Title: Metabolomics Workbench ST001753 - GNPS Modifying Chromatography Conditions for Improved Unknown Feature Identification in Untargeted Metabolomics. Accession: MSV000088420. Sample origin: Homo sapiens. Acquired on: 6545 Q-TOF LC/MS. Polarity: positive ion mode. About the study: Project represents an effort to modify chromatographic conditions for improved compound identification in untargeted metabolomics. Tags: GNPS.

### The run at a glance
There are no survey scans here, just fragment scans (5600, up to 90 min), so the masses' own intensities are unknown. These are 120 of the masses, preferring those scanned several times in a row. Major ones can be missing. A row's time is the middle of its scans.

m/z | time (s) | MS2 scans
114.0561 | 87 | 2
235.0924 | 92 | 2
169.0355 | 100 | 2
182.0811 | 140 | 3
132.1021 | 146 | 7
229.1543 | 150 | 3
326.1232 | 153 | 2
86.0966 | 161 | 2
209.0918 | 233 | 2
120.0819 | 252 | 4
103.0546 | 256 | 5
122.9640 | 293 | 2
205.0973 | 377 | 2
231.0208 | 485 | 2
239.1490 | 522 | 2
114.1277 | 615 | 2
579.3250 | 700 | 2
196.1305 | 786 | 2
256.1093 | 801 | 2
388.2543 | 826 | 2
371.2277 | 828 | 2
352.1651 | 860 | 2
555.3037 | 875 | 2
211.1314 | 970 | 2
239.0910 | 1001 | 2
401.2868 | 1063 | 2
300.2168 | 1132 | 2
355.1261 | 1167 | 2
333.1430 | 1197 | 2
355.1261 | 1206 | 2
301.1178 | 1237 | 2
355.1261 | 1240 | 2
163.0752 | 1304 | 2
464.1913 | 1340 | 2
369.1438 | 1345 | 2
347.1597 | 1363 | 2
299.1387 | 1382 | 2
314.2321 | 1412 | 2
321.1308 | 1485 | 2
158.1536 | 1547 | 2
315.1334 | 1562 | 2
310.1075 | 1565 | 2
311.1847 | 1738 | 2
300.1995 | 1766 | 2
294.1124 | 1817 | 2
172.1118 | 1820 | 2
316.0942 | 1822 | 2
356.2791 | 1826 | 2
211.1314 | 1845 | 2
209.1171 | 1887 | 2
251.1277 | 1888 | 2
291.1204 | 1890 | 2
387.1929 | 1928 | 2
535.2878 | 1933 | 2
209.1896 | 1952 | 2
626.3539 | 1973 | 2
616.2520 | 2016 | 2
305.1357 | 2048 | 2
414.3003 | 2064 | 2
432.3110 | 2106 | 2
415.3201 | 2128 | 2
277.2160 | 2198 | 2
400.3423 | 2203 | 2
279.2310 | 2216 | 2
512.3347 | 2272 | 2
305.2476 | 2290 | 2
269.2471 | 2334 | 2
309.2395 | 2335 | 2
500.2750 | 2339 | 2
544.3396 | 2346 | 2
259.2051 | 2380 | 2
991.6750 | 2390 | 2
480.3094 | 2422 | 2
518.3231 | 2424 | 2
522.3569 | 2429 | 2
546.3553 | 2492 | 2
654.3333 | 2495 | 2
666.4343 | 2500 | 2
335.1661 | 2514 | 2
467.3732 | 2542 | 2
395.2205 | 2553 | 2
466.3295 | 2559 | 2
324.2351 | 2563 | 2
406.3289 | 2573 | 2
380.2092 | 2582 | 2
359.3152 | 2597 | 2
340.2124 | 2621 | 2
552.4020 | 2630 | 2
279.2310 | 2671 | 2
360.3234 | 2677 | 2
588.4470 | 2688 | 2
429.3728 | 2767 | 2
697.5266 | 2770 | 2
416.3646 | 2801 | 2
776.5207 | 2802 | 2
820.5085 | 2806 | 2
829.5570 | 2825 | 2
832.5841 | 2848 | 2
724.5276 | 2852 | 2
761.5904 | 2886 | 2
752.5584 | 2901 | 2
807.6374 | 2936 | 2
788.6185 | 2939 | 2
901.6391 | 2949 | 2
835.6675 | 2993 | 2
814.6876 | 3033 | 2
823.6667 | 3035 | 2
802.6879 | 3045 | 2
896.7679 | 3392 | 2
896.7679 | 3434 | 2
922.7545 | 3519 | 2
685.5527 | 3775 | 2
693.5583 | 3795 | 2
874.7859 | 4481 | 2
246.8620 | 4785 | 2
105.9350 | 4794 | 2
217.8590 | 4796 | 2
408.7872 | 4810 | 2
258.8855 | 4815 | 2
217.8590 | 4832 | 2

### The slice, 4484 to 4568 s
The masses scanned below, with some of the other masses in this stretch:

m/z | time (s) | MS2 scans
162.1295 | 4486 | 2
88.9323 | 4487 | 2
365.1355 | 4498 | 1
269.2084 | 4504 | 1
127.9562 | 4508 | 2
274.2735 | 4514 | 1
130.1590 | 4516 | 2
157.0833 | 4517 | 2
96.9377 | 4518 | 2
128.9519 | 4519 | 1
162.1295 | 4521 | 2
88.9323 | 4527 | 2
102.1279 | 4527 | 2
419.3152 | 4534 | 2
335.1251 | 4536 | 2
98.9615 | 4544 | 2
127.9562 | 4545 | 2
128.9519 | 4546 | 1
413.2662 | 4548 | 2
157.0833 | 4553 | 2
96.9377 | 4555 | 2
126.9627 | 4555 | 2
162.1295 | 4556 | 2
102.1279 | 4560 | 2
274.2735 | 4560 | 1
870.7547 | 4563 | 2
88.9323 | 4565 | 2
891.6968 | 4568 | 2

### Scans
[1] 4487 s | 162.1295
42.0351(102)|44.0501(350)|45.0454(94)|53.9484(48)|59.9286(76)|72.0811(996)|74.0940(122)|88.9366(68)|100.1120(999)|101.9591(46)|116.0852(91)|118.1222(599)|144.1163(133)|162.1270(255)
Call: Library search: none. No formula scored well. Fragments with one fitting formula: 100.1120 C6H14N+, 72.0811 C4H10N+, 44.0501 C2H6N+.

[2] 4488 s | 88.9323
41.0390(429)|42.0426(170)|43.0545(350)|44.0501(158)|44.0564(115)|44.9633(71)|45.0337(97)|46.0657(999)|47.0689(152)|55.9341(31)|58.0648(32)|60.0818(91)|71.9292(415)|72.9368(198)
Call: Likely iron adduct ion: FeHO2+.

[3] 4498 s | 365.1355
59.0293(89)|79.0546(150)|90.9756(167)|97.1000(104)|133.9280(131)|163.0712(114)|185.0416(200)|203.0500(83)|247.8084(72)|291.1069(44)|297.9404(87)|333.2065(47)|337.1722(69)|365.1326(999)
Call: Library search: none. No formula scored well. Fragments with one fitting formula: 97.1000 C7H13+, 79.0546 C6H7+.

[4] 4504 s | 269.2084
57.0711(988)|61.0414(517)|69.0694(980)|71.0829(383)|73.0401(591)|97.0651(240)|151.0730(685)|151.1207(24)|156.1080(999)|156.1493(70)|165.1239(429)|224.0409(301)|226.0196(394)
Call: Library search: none. No formula scored well. Fragments with one fitting formula: 69.0694 C5H9+, 57.0711 C4H9+.

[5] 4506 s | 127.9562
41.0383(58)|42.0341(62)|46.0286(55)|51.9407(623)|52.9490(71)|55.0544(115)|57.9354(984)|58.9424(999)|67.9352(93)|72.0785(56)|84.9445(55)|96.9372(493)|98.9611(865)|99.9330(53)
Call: Likely inorganic or metal-containing ion.

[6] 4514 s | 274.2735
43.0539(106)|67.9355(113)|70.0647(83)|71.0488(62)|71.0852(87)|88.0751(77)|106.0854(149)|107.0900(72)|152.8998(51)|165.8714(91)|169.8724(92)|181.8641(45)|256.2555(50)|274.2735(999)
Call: The ion is C16H36NO2+.
Annotated peaks: m/z 43.0539 C3H7+ | m/z 70.0647 C4H8N+ | m/z 71.0488 C4H7O+ | m/z 71.0852 C5H11+ | m/z 88.0751 C4H10NO+ | m/z 106.0854 C4H12NO2+ | m/z 274.2735 precursor

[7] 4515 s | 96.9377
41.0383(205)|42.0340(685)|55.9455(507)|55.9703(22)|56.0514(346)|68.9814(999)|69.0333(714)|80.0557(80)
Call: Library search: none. No formula scored well.

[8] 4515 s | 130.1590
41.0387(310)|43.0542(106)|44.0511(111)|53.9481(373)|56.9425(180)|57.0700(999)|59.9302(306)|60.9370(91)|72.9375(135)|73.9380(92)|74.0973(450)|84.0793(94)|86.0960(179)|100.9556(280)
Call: The ion is C8H20N+. Class: Organonitrogen compounds.
Annotated peaks: m/z 41.0387 C3H5+ | m/z 43.0542 C3H7+ | m/z 57.0700 C4H9+ | m/z 74.0973 C4H12N+ | m/z 86.0960 C5H12N+

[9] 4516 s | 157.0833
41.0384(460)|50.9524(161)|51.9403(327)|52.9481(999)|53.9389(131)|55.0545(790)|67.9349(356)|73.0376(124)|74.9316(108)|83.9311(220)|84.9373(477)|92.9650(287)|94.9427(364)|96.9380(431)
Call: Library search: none. No formula scored well.

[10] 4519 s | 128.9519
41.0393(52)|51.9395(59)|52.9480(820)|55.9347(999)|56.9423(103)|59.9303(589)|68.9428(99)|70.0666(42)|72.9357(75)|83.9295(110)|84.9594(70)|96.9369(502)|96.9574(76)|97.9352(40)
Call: Likely inorganic or metal-containing ion.

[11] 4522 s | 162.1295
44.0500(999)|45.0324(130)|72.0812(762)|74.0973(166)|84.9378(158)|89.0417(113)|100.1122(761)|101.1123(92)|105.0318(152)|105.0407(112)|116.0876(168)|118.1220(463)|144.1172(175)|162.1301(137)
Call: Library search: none. No formula scored well. Precursor loses C2H6O to 116.0876. Fragments with one fitting formula: 100.1122 C6H14N+, 72.0812 C4H10N+, 44.0500 C2H6N+.

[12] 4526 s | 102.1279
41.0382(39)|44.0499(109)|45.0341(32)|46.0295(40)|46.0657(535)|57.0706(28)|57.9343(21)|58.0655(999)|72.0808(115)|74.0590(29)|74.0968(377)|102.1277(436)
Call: Tentatively Triethylamine, CCN(CC)CC or a related isomer (C6H15N, [M+H]+). Class: Organonitrogen compounds.
Annotated peaks: m/z 44.0499 C2H6N+ | m/z 46.0657 C2H8N+ | m/z 58.0655 C3H8N+ | m/z 72.0808 C4H10N+ | m/z 74.0968 C4H12N+ | m/z 102.1277 precursor
Structure candidates for C6H15N [M+H]+, most likely first: Triethylamine, CCN(CC)CC 0.48 | something else 0.52

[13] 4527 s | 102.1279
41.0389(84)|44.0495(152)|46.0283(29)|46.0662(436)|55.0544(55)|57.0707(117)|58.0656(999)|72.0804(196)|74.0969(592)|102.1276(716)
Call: Tentatively Triethylamine, CCN(CC)CC or a related isomer (C6H15N, [M+H]+). Class: Organonitrogen compounds.
Annotated peaks: m/z 41.0389 C3H5+ | m/z 44.0495 C2H6N+ | m/z 46.0662 C2H8N+ | m/z 55.0544 C4H7+ | m/z 57.0707 C4H9+ | m/z 58.0656 C3H8N+ | m/z 72.0804 C4H10N+ | m/z 74.0969 C4H12N+ | m/z 102.1276 precursor
Structure candidates for C6H15N [M+H]+, most likely first: Triethylamine, CCN(CC)CC 0.48 | something else 0.52

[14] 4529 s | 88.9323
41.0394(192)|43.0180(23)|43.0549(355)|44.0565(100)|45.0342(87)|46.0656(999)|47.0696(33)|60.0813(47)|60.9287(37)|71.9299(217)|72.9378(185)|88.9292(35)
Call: Likely iron adduct ion: FeHO2+.

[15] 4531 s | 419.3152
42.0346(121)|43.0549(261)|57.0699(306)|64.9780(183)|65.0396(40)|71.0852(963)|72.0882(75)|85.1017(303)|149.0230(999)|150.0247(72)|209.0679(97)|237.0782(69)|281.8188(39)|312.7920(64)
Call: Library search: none. No formula scored well. Fragments with one fitting formula: 85.1017 C6H13+, 71.0852 C5H11+, 57.0699 C4H9+, 43.0549 C3H7+, 42.0346 C2H4N+.

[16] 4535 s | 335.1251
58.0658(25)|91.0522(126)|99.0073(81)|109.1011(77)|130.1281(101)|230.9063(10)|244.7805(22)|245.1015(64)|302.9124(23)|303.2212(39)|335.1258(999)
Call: Tentatively Benzyl butyl phthalate, CCCCOC(=O)c1ccccc1C(=O)OCc1ccccc1 or a related isomer (C19H20O4, [M+Na]+).
Annotated peaks: m/z 99.0073 C4H3O3+ | m/z 109.1011 C8H13+ | m/z 335.1258 precursor

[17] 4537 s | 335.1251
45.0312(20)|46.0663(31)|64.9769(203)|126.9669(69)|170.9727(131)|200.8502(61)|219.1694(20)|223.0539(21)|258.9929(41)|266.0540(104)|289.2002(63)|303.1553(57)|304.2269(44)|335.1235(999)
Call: Best ion formula, uncertain: C19H20NaO4+. A better scan would help confirm this.

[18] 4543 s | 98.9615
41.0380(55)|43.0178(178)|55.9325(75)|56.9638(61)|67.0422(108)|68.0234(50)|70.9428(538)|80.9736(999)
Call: Likely inorganic or metal-containing ion.

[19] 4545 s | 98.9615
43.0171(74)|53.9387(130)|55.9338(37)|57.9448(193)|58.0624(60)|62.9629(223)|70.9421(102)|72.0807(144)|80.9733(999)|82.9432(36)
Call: Likely inorganic or metal-containing ion.

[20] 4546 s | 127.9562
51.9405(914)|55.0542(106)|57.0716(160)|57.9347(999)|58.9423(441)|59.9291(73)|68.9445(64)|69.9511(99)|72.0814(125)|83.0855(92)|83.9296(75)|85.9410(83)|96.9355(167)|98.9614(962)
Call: Likely inorganic or metal-containing ion.

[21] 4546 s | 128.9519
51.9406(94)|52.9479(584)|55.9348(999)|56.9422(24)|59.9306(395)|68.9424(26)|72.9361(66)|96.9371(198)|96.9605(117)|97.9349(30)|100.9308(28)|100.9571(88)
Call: Likely inorganic or metal-containing ion.

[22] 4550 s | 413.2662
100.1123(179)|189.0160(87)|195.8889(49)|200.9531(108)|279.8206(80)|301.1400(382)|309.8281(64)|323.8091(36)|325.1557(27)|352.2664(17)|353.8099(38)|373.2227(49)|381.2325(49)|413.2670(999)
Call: Tentatively Diisooctyl phthalate, CC(C)CCCCCOC(=O)c1ccccc1C(=O)OCCCCCC(C)C or a related isomer (C24H38O4, [M+Na]+).

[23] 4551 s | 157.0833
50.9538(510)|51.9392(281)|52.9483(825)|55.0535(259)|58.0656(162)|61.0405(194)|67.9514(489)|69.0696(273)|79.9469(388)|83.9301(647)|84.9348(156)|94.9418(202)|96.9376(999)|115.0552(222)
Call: Likely inorganic or metal-containing ion. A better scan would help confirm this.

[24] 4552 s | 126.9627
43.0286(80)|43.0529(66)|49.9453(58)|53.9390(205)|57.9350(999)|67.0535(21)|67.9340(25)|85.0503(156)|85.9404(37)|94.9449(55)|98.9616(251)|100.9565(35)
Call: Likely inorganic or metal-containing ion.

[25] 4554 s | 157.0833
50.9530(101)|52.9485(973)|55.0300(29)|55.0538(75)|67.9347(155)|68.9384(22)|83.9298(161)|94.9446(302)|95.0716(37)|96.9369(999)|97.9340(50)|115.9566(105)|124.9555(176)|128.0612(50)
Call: Likely inorganic or metal-containing ion.

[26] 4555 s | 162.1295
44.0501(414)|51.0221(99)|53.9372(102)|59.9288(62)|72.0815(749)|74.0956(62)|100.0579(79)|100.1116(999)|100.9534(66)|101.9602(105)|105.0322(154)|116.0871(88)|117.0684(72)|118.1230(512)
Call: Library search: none. No formula scored well. Fragments with one fitting formula: 100.1116 C6H14N+, 74.0956 C4H12N+, 44.0501 C2H6N+.

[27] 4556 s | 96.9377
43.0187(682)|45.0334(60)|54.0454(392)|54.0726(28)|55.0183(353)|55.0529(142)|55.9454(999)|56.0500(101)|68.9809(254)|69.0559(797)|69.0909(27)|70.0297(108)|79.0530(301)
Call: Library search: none. No formula scored well.

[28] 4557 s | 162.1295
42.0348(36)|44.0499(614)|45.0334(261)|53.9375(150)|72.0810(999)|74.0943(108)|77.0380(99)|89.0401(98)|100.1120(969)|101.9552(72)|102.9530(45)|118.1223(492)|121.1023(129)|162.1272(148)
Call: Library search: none. No formula scored well. Fragments with one fitting formula: 121.1023 C9H13+, 100.1120 C6H14N+, 72.0810 C4H10N+, 44.0499 C2H6N+.

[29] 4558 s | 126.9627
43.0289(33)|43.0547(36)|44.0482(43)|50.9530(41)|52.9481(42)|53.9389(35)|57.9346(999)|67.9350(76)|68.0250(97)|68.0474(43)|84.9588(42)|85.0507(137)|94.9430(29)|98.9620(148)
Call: Likely inorganic or metal-containing ion.

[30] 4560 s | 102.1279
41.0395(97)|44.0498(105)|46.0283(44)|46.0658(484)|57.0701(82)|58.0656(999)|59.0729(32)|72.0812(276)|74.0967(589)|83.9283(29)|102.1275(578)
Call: Tentatively Triethylamine, CCN(CC)CC or a related isomer (C6H15N, [M+H]+). Class: Organonitrogen compounds.
Annotated peaks: m/z 41.0395 C3H5+ | m/z 44.0498 C2H6N+ | m/z 46.0658 C2H8N+ | m/z 57.0701 C4H9+ | m/z 58.0656 C3H8N+ | m/z 72.0812 C4H10N+ | m/z 74.0967 C4H12N+ | m/z 102.1275 precursor
Structure candidates for C6H15N [M+H]+, most likely first: Triethylamine, CCN(CC)CC 0.47 | something else 0.53

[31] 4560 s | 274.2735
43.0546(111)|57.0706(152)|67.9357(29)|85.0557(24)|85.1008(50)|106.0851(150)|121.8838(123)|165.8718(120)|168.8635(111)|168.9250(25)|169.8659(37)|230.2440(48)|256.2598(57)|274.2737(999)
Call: Likely formula C16H35NO2 ([M+H]+, ion C16H36NO2+).

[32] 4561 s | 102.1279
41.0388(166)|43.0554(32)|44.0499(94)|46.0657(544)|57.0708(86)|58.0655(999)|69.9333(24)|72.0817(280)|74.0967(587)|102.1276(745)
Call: Tentatively Triethylamine, CCN(CC)CC or a related isomer (C6H15N, [M+H]+). Class: Organonitrogen compounds.
Annotated peaks: m/z 41.0388 C3H5+ | m/z 44.0499 C2H6N+ | m/z 46.0657 C2H8N+ | m/z 57.0708 C4H9+ | m/z 58.0655 C3H8N+ | m/z 72.0817 C4H10N+ | m/z 74.0967 C4H12N+ | m/z 102.1276 precursor
Structure candidates for C6H15N [M+H]+, most likely first: Triethylamine, CCN(CC)CC 0.48 | something else 0.52

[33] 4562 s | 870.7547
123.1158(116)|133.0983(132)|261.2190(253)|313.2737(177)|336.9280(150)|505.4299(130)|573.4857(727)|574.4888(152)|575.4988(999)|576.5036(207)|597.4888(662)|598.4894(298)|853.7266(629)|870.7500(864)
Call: triacylglycerol; TG 52:5; C55H96O6; [M+NH4]+.
Annotated peaks: m/z 123.1158 C9H15+ | m/z 261.2190 C18H29O+ | m/z 313.2737 C19H37O3+ | m/z 573.4857 C37H65O4+ | m/z 575.4988 C37H67O4+ | m/z 597.4888 C39H65O4+ | m/z 853.7266 C55H97O6+ | m/z 870.7500 precursor

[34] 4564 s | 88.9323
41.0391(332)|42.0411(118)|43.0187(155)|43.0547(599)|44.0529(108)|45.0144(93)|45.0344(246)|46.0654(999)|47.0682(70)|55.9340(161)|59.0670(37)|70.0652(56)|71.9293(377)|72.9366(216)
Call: Likely iron adduct ion: FeHO2+.

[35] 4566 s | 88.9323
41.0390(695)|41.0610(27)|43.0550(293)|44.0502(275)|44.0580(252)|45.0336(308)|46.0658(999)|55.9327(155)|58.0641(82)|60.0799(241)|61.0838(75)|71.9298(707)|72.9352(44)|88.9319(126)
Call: Likely iron adduct ion: FeHO2+.

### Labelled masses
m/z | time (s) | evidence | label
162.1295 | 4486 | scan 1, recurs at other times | unknown (perhaps background, or a peak's tail)
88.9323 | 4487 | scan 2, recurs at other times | probably an iron adduct ion (perhaps background, or a peak's tail)
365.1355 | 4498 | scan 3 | unknown
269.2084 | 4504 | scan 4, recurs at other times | unknown (perhaps background, or a peak's tail)
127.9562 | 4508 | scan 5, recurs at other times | probably an inorganic or metal-containing ion (perhaps background, or a peak's tail)
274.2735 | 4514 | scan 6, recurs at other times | C16H36NO2+ (perhaps background, or a peak's tail)
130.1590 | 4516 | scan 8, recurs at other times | C8H20N+ (perhaps background, or a peak's tail)
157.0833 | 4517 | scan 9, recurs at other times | unknown (perhaps background, or a peak's tail)
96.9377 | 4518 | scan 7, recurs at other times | unknown (perhaps background, or a peak's tail)
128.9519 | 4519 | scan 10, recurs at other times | probably an inorganic or metal-containing ion (perhaps background, or a peak's tail)
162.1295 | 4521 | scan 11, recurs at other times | unknown (perhaps background, or a peak's tail)
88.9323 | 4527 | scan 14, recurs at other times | probably an iron adduct ion (perhaps background, or a peak's tail)
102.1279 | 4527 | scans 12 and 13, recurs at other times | tentatively Triethylamine or an isomer, C6H15N [M+H]+, usually a lab contaminant (perhaps background, or a peak's tail)
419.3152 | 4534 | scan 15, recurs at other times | unknown (perhaps background, or a peak's tail)
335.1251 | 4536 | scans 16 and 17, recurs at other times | tentatively Benzyl butyl phthalate or an isomer, C19H20O4 [M+Na]+, usually a lab contaminant (perhaps background, or a peak's tail)
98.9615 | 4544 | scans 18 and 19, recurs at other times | probably an inorganic or metal-containing ion (perhaps background, or a peak's tail)
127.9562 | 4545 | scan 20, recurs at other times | probably an inorganic or metal-containing ion (perhaps background, or a peak's tail)
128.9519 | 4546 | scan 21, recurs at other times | probably an inorganic or metal-containing ion (perhaps background, or a peak's tail)
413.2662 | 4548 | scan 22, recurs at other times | tentatively Diisooctyl phthalate or an isomer, C24H38O4 [M+Na]+, usually a lab contaminant (perhaps background, or a peak's tail)
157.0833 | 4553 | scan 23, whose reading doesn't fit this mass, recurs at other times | unknown (perhaps background, or a peak's tail)
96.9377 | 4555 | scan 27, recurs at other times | unknown (perhaps background, or a peak's tail)
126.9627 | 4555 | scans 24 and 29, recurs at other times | probably an inorganic or metal-containing ion (perhaps background, or a peak's tail)
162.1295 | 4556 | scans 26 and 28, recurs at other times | unknown (perhaps background, or a peak's tail)
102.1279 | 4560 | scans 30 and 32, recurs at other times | tentatively Triethylamine or an isomer, C6H15N [M+H]+, usually a lab contaminant (perhaps background, or a peak's tail)
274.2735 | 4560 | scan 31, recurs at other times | probably C16H35NO2 [M+H]+ (perhaps background, or a peak's tail)
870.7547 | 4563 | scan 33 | TG 52:5, C55H96O6 [M+NH4]+
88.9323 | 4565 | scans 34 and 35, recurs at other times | probably an iron adduct ion (perhaps background, or a peak's tail)
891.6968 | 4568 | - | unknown